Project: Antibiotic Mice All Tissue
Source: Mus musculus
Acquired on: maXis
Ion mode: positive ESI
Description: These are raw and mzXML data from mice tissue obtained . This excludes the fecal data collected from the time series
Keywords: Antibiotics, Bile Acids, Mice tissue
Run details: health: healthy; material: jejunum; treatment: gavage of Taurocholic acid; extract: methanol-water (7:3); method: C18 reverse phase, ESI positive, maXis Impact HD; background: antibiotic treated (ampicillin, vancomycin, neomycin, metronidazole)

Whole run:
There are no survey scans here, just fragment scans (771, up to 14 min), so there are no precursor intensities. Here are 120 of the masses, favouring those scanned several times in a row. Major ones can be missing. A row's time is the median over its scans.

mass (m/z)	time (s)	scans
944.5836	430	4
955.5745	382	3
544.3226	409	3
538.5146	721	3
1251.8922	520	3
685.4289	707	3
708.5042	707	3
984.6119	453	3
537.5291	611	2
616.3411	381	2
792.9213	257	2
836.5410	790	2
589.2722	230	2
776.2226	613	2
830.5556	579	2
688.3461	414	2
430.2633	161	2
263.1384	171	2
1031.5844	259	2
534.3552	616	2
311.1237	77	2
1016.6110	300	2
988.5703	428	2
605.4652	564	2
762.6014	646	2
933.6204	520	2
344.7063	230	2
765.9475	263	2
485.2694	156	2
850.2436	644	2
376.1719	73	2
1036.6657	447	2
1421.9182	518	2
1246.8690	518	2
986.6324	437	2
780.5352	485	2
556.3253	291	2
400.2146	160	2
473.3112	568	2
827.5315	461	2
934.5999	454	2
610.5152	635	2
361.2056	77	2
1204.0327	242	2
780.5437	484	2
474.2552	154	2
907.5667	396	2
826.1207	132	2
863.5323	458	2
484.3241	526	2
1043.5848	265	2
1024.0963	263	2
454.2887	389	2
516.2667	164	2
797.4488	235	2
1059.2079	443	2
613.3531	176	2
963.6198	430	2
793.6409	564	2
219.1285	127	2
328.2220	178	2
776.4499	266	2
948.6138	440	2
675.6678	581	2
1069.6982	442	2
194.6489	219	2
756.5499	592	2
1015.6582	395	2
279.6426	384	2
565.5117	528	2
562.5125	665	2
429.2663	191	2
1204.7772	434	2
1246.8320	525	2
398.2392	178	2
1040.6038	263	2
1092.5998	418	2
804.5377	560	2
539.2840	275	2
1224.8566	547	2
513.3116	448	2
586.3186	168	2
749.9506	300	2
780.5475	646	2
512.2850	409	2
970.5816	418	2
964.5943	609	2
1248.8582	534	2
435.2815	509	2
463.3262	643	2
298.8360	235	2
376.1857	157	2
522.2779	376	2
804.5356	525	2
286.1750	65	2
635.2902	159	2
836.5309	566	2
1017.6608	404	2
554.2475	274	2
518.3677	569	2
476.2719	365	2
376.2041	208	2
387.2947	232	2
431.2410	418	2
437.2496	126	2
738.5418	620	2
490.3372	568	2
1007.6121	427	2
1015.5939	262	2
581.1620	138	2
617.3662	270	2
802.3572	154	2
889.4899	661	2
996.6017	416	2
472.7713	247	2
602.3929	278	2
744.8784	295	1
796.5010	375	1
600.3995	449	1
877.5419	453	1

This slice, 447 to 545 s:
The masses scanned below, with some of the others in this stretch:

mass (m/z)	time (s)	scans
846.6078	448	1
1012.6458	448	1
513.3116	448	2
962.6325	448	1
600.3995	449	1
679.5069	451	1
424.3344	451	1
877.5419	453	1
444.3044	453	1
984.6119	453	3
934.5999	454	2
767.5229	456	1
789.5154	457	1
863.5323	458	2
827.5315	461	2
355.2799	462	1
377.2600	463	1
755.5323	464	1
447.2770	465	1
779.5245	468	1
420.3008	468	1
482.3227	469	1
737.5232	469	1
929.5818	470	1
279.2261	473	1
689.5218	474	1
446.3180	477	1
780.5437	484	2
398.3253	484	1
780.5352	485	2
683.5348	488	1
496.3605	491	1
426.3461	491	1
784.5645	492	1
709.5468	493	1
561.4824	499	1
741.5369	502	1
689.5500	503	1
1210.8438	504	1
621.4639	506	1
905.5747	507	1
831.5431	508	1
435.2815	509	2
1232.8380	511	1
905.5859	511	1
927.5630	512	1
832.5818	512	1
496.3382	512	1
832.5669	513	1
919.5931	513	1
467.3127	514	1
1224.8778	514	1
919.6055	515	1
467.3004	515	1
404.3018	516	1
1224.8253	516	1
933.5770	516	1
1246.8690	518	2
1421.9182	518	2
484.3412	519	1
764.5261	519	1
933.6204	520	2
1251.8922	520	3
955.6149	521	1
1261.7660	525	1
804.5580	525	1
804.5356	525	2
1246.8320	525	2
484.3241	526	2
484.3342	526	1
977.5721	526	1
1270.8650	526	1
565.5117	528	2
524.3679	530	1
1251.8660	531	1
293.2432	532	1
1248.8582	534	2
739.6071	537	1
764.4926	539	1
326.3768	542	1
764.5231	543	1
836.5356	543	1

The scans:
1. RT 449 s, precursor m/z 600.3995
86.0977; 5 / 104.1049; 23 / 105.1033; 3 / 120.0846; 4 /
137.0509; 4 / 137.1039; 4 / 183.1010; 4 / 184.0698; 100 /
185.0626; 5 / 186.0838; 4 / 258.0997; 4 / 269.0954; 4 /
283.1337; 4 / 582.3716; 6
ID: Ion formula probably C32H59NO7P+. A better scan would help confirm this.

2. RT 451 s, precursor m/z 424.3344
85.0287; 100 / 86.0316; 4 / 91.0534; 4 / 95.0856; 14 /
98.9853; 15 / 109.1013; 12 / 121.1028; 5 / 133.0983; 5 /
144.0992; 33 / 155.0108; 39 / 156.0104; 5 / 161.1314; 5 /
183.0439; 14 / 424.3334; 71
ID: Small ions: 109.1013 C8H13+, 95.0856 C7H11+, 85.0287 C4H5O2+.

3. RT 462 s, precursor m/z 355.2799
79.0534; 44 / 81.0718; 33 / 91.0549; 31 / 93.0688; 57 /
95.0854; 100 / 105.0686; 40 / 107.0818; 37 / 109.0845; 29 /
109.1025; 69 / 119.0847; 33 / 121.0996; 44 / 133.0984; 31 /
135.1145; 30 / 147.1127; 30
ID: Small ions: 95.0854 C7H11+, 91.0549 C7H7+.

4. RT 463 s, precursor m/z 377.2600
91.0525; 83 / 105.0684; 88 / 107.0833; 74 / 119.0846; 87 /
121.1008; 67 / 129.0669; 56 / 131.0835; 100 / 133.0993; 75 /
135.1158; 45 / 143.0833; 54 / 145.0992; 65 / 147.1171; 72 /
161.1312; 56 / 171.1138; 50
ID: Small ions: 147.1171 C11H15+, 121.1008 C9H13+.

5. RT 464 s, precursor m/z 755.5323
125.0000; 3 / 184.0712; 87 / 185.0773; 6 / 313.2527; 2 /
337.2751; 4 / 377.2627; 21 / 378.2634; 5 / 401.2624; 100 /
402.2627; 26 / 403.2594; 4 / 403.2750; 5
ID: Ranked ion formulas (unconfirmed): C41H76N2O8P+, score 0.14.

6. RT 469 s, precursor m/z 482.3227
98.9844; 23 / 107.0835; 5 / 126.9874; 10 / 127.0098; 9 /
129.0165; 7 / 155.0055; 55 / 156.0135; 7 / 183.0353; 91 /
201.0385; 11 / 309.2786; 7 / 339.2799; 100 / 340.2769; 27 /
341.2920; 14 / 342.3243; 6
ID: Ranked ion formulas (unconfirmed): C23H49NO7P+, score 0.28.

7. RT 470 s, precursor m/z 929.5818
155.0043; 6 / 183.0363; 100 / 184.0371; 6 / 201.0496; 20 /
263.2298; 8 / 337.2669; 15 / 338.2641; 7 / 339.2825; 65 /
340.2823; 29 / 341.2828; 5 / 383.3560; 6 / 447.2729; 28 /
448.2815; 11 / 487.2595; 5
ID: Ion formula probably C46H91O14P2+. This ion alone may not settle the call. Estimated probability 0.73.
Fragment ions: m/z 448.2815 C26H40O6+•

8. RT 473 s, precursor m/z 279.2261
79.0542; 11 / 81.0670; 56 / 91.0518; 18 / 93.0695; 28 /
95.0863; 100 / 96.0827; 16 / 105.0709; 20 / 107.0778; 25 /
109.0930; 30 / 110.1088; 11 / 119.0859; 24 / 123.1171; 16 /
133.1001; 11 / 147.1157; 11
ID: Small ions: 79.0542 C6H7+.

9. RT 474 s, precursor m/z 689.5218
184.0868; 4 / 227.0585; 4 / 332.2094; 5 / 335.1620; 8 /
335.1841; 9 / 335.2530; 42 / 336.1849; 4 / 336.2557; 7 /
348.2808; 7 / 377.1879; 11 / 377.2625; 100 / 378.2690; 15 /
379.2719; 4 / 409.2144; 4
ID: Ion formula probably C37H74N2O7P+.

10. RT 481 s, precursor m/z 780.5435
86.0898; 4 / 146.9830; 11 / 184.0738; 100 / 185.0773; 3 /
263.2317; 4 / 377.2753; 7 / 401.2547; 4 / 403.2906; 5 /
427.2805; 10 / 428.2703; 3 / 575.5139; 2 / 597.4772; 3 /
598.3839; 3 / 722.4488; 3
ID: Ion formula probably C42H80NNaO8P+. This ion alone may not settle the call. Estimated probability 0.79.
Fragment ions: m/z 146.9830 C4H4O4P+

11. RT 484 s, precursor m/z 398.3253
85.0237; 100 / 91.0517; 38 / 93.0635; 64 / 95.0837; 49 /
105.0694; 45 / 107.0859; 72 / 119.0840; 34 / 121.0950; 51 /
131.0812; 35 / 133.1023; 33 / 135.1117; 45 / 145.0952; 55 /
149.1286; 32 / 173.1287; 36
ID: Ion formula C23H44NO4+; adduct and structure open. Much of the strong signal is not assigned to this ion.

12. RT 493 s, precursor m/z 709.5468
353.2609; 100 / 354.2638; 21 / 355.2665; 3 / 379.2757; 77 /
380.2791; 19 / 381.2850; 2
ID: Ranked ion formulas (unconfirmed): C37H78N2O8P+, score 0.35.

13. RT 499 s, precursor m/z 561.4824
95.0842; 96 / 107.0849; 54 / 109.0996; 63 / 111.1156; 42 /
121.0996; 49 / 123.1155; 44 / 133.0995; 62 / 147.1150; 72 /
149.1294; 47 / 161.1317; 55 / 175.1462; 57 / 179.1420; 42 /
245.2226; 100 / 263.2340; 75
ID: Ion formula probably C36H65O4+. A better scan would help confirm this. Much of the strong signal is not assigned to this ion.

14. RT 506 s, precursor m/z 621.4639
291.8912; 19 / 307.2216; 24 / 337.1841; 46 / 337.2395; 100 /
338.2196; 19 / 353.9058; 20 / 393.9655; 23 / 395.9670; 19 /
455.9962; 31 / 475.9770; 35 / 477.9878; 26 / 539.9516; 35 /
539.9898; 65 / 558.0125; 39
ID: Ion formula probably C35H66NaO7+. A better scan would help confirm this.

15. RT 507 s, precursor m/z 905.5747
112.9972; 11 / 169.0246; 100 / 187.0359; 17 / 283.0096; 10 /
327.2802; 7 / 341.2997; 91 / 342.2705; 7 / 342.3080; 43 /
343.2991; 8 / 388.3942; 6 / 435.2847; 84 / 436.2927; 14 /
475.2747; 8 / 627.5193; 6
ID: Ion formula probably C50H83NO11P+. The selected precursor is its M+1 isotope peak. Estimated probability 0.65.

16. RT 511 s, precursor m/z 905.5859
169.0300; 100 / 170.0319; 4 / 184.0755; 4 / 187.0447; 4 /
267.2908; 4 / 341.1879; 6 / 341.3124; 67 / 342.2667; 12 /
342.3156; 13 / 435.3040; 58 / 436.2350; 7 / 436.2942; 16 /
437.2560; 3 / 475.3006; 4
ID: Ion formula probably C44H91O14P2+. A better scan would help confirm this.

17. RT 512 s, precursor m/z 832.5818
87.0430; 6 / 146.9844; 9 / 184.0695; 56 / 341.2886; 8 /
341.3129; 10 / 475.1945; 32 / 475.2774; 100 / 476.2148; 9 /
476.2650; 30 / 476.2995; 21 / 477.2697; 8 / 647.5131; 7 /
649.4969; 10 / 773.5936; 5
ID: Ion formula probably C48H83NO8P+.

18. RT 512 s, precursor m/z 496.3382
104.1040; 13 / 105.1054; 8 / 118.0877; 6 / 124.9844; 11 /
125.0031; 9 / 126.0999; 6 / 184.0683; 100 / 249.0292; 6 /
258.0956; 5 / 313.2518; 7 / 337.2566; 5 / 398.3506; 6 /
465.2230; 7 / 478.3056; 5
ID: Ion formula C24H51NO7P+; adduct and structure open. Much of the strong signal is not assigned to this ion.

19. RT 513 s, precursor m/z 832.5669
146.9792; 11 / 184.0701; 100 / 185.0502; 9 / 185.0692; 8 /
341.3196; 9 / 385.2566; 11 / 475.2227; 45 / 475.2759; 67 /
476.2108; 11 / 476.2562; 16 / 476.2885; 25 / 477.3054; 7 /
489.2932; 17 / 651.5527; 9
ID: Ion formula probably C44H83NO11P+.

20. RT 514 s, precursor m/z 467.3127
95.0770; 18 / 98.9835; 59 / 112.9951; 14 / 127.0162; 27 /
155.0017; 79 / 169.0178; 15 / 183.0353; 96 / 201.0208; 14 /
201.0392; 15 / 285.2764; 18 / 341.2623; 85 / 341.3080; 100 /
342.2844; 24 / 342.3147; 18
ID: Ion formula probably C23H48O7P+. A better scan would help confirm this.

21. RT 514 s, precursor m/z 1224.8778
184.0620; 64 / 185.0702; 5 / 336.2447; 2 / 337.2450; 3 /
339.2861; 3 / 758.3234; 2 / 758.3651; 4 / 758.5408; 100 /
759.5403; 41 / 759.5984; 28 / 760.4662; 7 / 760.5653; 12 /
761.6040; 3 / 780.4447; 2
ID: Tentatively the lipid PC O-24:2 (C32H62NO7P, [2M+NH4]+). This ion alone may not settle the call. Estimated probability 0.66.
Fragment ions: m/z 185.0702 C11H9N2O+

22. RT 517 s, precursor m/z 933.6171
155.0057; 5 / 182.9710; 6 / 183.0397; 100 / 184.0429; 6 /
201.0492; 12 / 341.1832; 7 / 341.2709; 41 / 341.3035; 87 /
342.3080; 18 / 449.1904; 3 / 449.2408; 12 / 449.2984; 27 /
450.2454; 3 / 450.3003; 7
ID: Ion formula probably C46H95O14P2+. This ion alone may not settle the call. Estimated probability 0.63.
Fragment ions: m/z 341.3035 C21H41O3+

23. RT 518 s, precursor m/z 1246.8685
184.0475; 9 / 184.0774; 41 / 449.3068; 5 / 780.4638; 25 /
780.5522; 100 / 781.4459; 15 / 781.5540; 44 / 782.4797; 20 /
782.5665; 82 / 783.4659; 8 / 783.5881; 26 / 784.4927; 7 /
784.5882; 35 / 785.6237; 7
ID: Ion formula probably C64H116N11O13+. Estimated probability 0.58. Class: Peptidomimetics.
Ranked candidates for C64H115N11O13 [M+H]+: CC=CCC(C)C(O)C1C(=O)NC(CC)C(=O)N(C)C(CC)C(=O)N(C)C(C(C)COC)C(=O)NC(C(C)C)C(=O)N(C)C(CC(C)C)C(=O)NC(C)C(=O)NC(C)C(=O)N(C)C(CC(C)C)C(=O)N(C)C(CC(C)C)C(=O)N(C)C(C(C)C)C(=O)N1C (0.14); CC=CCC(C)C(O)C1C(=O)NC(CC)C(=O)N(C)C(C)C(=O)N(C)C(C(C)CCOC)C(=O)NC(C(C)C)C(=O)N(C)C(CC(C)C)C(=O)NC(C)C(=O)NC(C)C(=O)N(C)C(CC(C)C)C(=O)N(C)C(CC(C)C)C(=O)N(C)C(C(C)C)C(=O)N1C (0.12); CC=CCC(C)C(O)C1C(=O)NC(CCC)C(=O)N(C)C(CO)C(=O)N(C)C(CC(C)C)C(=O)NC(C(C)C)C(=O)N(C)C(CC(C)C)C(=O)NC(C)C(=O)NC(C)C(=O)N(C)C(CC(C)C)C(=O)N(C)C(CC(C)C)C(=O)N(C)C(C(C)C)C(=O)N1C (0.09); CC=CCC(C)C(O)C1C(=O)NC(CC)C(=O)N(C)C(C)C(=O)N(C)C(CC(C)(C)OC)C(=O)NC(C(C)C)C(=O)N(C)C(CC(C)C)C(=O)NC(C)C(=O)NC(C)C(=O)N(C)C(CC(C)C)C(=O)N(C)C(CC(C)C)C(=O)N(C)C(C(C)C)C(=O)N1C (0.06); CC=CCC(C)C(O)C1C(=O)NC(CC)C(=O)N(C)C(CCO)C(=O)N(C)C(CC(C)C)C(=O)NC(C(C)C)C(=O)N(C)C(CC(C)C)C(=O)NC(C)C(=O)NC(C)C(=O)N(C)C(CC(C)C)C(=O)N(C)C(CC(C)C)C(=O)N(C)C(C(C)C)C(=O)N1C (0.04); other (0.55)

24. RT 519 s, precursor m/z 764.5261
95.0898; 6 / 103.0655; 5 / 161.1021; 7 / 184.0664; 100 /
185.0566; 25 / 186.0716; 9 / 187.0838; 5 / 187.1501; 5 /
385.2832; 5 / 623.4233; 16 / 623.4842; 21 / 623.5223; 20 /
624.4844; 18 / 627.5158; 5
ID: Ion formula probably C43H75NO8P+. A better scan would help confirm this.

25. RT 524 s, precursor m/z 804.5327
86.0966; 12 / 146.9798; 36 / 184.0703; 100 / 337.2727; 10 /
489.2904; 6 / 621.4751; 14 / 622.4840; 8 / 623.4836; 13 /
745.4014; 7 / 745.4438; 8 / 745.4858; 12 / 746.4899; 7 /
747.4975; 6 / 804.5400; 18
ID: Ion formula probably C42H79NO11P+. A better scan would help confirm this.

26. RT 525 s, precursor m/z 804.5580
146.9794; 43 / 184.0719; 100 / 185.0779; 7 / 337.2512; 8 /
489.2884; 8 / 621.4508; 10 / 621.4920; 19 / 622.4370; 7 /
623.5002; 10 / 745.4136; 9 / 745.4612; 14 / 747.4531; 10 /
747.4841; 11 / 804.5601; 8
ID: Likely the lipid PC 38:7 (C46H78NO8P, [M+H]+). A better scan would help confirm this. Estimated probability 0.78.
Fragment ions: m/z 804.5601 C46H79NO8P+ precursor; m/z 747.4841 C42H70NO8P+•; m/z 184.0719 C5H15NO4P+

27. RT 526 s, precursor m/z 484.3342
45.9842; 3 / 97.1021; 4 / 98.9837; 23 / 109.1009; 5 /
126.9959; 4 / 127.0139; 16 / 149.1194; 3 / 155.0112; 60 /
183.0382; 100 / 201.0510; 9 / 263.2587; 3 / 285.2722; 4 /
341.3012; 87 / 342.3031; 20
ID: Ion C23H51NO7P+, likely [M+NH4]+ of C23H47O7P; structure open.

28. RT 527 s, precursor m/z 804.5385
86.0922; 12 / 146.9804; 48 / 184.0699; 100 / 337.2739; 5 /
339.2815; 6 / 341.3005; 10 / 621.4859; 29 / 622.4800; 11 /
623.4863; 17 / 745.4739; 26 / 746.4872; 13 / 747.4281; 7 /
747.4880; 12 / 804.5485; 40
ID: Ion C42H79NO11P+, likely [M+H]+ of C42H78NO11P; structure open.

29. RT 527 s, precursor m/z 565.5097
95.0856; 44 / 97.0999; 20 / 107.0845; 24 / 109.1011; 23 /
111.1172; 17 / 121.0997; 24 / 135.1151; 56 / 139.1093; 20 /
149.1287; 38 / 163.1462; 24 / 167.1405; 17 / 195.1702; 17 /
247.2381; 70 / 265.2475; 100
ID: Small ions: 111.1172 C8H15+, 109.1011 C8H13+, 97.0999 C7H13+, 95.0856 C7H11+.

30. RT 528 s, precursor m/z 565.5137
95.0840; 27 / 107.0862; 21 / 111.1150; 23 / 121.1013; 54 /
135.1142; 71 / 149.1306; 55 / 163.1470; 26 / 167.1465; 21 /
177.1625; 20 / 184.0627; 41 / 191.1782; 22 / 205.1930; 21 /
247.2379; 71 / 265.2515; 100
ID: Ion formula probably C36H69O4+. A better scan would help confirm this. Much of the strong signal is not assigned to this ion.

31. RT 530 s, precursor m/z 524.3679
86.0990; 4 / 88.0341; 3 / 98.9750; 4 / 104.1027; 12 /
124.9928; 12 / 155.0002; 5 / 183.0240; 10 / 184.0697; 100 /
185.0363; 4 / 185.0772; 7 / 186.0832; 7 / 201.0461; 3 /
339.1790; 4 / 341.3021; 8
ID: Ion formula C26H55NO7P+; adduct and structure open. A better scan would help confirm this.

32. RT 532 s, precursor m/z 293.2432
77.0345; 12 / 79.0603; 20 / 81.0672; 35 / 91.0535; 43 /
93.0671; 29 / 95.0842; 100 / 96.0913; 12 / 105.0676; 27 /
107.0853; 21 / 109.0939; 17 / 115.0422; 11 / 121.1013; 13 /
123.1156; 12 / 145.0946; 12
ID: Unknown.

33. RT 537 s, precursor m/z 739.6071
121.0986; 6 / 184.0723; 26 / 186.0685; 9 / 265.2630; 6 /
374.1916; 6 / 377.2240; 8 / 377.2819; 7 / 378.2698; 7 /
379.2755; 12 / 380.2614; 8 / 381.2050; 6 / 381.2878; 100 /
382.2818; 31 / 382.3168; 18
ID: Ion formula C42H84NaO8+; adduct and structure open. A better scan would help confirm this.

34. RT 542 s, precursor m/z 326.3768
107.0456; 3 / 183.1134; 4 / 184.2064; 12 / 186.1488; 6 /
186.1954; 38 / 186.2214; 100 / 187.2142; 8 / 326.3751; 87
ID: [M]+ of C22H48N; a weak lead is Didecyl-dimethylammonium, CCCCCCCCCC[N+](C)(C)CCCCCCCCCC or something close to it. Estimated probability 0.56. Class: Organonitrogen compounds.
Fragment ions: m/z 326.3751 C22H48N+ precursor; m/z 186.2214 C12H28N+ (C10H20 lost); m/z 184.2064 C12H26N+ (C10H22 lost)

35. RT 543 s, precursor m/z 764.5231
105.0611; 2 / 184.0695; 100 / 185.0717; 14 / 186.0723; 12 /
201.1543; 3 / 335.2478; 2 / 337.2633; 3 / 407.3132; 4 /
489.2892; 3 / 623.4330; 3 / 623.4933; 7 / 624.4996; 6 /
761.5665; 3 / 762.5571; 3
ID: Ion formula C43H75NO8P+; adduct and structure open. A better scan would help confirm this.

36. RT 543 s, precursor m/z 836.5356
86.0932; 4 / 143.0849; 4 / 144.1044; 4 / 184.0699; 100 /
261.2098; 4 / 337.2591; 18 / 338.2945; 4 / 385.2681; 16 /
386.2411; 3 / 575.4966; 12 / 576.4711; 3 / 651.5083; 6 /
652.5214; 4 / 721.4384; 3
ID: Ion formula probably C46H79NO10P+. A better scan would help confirm this.

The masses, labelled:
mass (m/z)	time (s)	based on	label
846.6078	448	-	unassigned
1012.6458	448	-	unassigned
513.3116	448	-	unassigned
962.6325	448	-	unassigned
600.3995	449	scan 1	tentatively C32H59NO7P+
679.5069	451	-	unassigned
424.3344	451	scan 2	unassigned
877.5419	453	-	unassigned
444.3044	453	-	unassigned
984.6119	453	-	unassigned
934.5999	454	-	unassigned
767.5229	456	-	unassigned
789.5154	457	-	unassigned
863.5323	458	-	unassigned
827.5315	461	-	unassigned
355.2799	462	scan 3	unassigned
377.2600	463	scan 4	unassigned
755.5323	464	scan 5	unassigned
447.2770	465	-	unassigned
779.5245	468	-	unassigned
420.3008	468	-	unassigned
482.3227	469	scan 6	unassigned
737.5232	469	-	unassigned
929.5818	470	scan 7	tentatively C46H91O14P2+
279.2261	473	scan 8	unassigned
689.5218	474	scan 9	tentatively C37H74N2O7P+
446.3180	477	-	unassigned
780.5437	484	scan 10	tentatively C42H80NNaO8P+
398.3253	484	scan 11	probably C23H44NO4+ (the spectrum may be mixed)
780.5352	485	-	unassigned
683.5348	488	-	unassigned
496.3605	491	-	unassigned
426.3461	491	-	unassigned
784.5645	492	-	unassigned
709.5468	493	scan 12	unassigned
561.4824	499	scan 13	tentatively C36H65O4+ (the spectrum may be mixed)
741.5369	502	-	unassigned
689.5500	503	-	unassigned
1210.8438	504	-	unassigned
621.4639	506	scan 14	tentatively C35H66NaO7+
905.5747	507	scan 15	perhaps an isotope peak of C50H83NO11P+
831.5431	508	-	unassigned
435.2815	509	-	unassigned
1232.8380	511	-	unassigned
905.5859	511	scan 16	tentatively C44H91O14P2+
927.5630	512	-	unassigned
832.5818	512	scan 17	tentatively C48H83NO8P+
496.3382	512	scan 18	probably C24H51NO7P+ (the spectrum may be mixed)
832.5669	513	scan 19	tentatively C44H83NO11P+
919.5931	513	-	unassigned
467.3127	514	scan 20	tentatively C23H48O7P+
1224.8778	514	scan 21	tentatively PC O-24:2, C32H62NO7P [2M+NH4]+
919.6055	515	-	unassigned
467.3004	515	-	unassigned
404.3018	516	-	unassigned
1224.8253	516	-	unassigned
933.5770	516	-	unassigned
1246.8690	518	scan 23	tentatively C64H116N11O13+
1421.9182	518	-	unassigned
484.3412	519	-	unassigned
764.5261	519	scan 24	tentatively C43H75NO8P+
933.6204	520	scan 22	tentatively C46H95O14P2+
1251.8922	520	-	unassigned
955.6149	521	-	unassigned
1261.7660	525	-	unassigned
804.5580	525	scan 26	likely PC 38:7, C46H78NO8P [M+H]+
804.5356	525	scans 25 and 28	probably C42H78NO11P [M+H]+
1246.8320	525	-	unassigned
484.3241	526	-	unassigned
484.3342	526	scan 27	probably C23H47O7P [M+NH4]+
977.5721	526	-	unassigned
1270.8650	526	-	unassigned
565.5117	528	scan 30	tentatively C36H69O4+ (the spectrum may be mixed)
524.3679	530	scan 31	probably C26H55NO7P+
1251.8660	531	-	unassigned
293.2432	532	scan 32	unassigned
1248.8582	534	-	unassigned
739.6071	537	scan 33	probably C42H84NaO8+
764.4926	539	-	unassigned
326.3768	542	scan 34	tentatively Didecyl-dimethylammonium or an isomer, C22H48N [M]+, usually a lab contaminant
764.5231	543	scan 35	probably C43H75NO8P+
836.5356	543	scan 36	tentatively C46H79NO10P+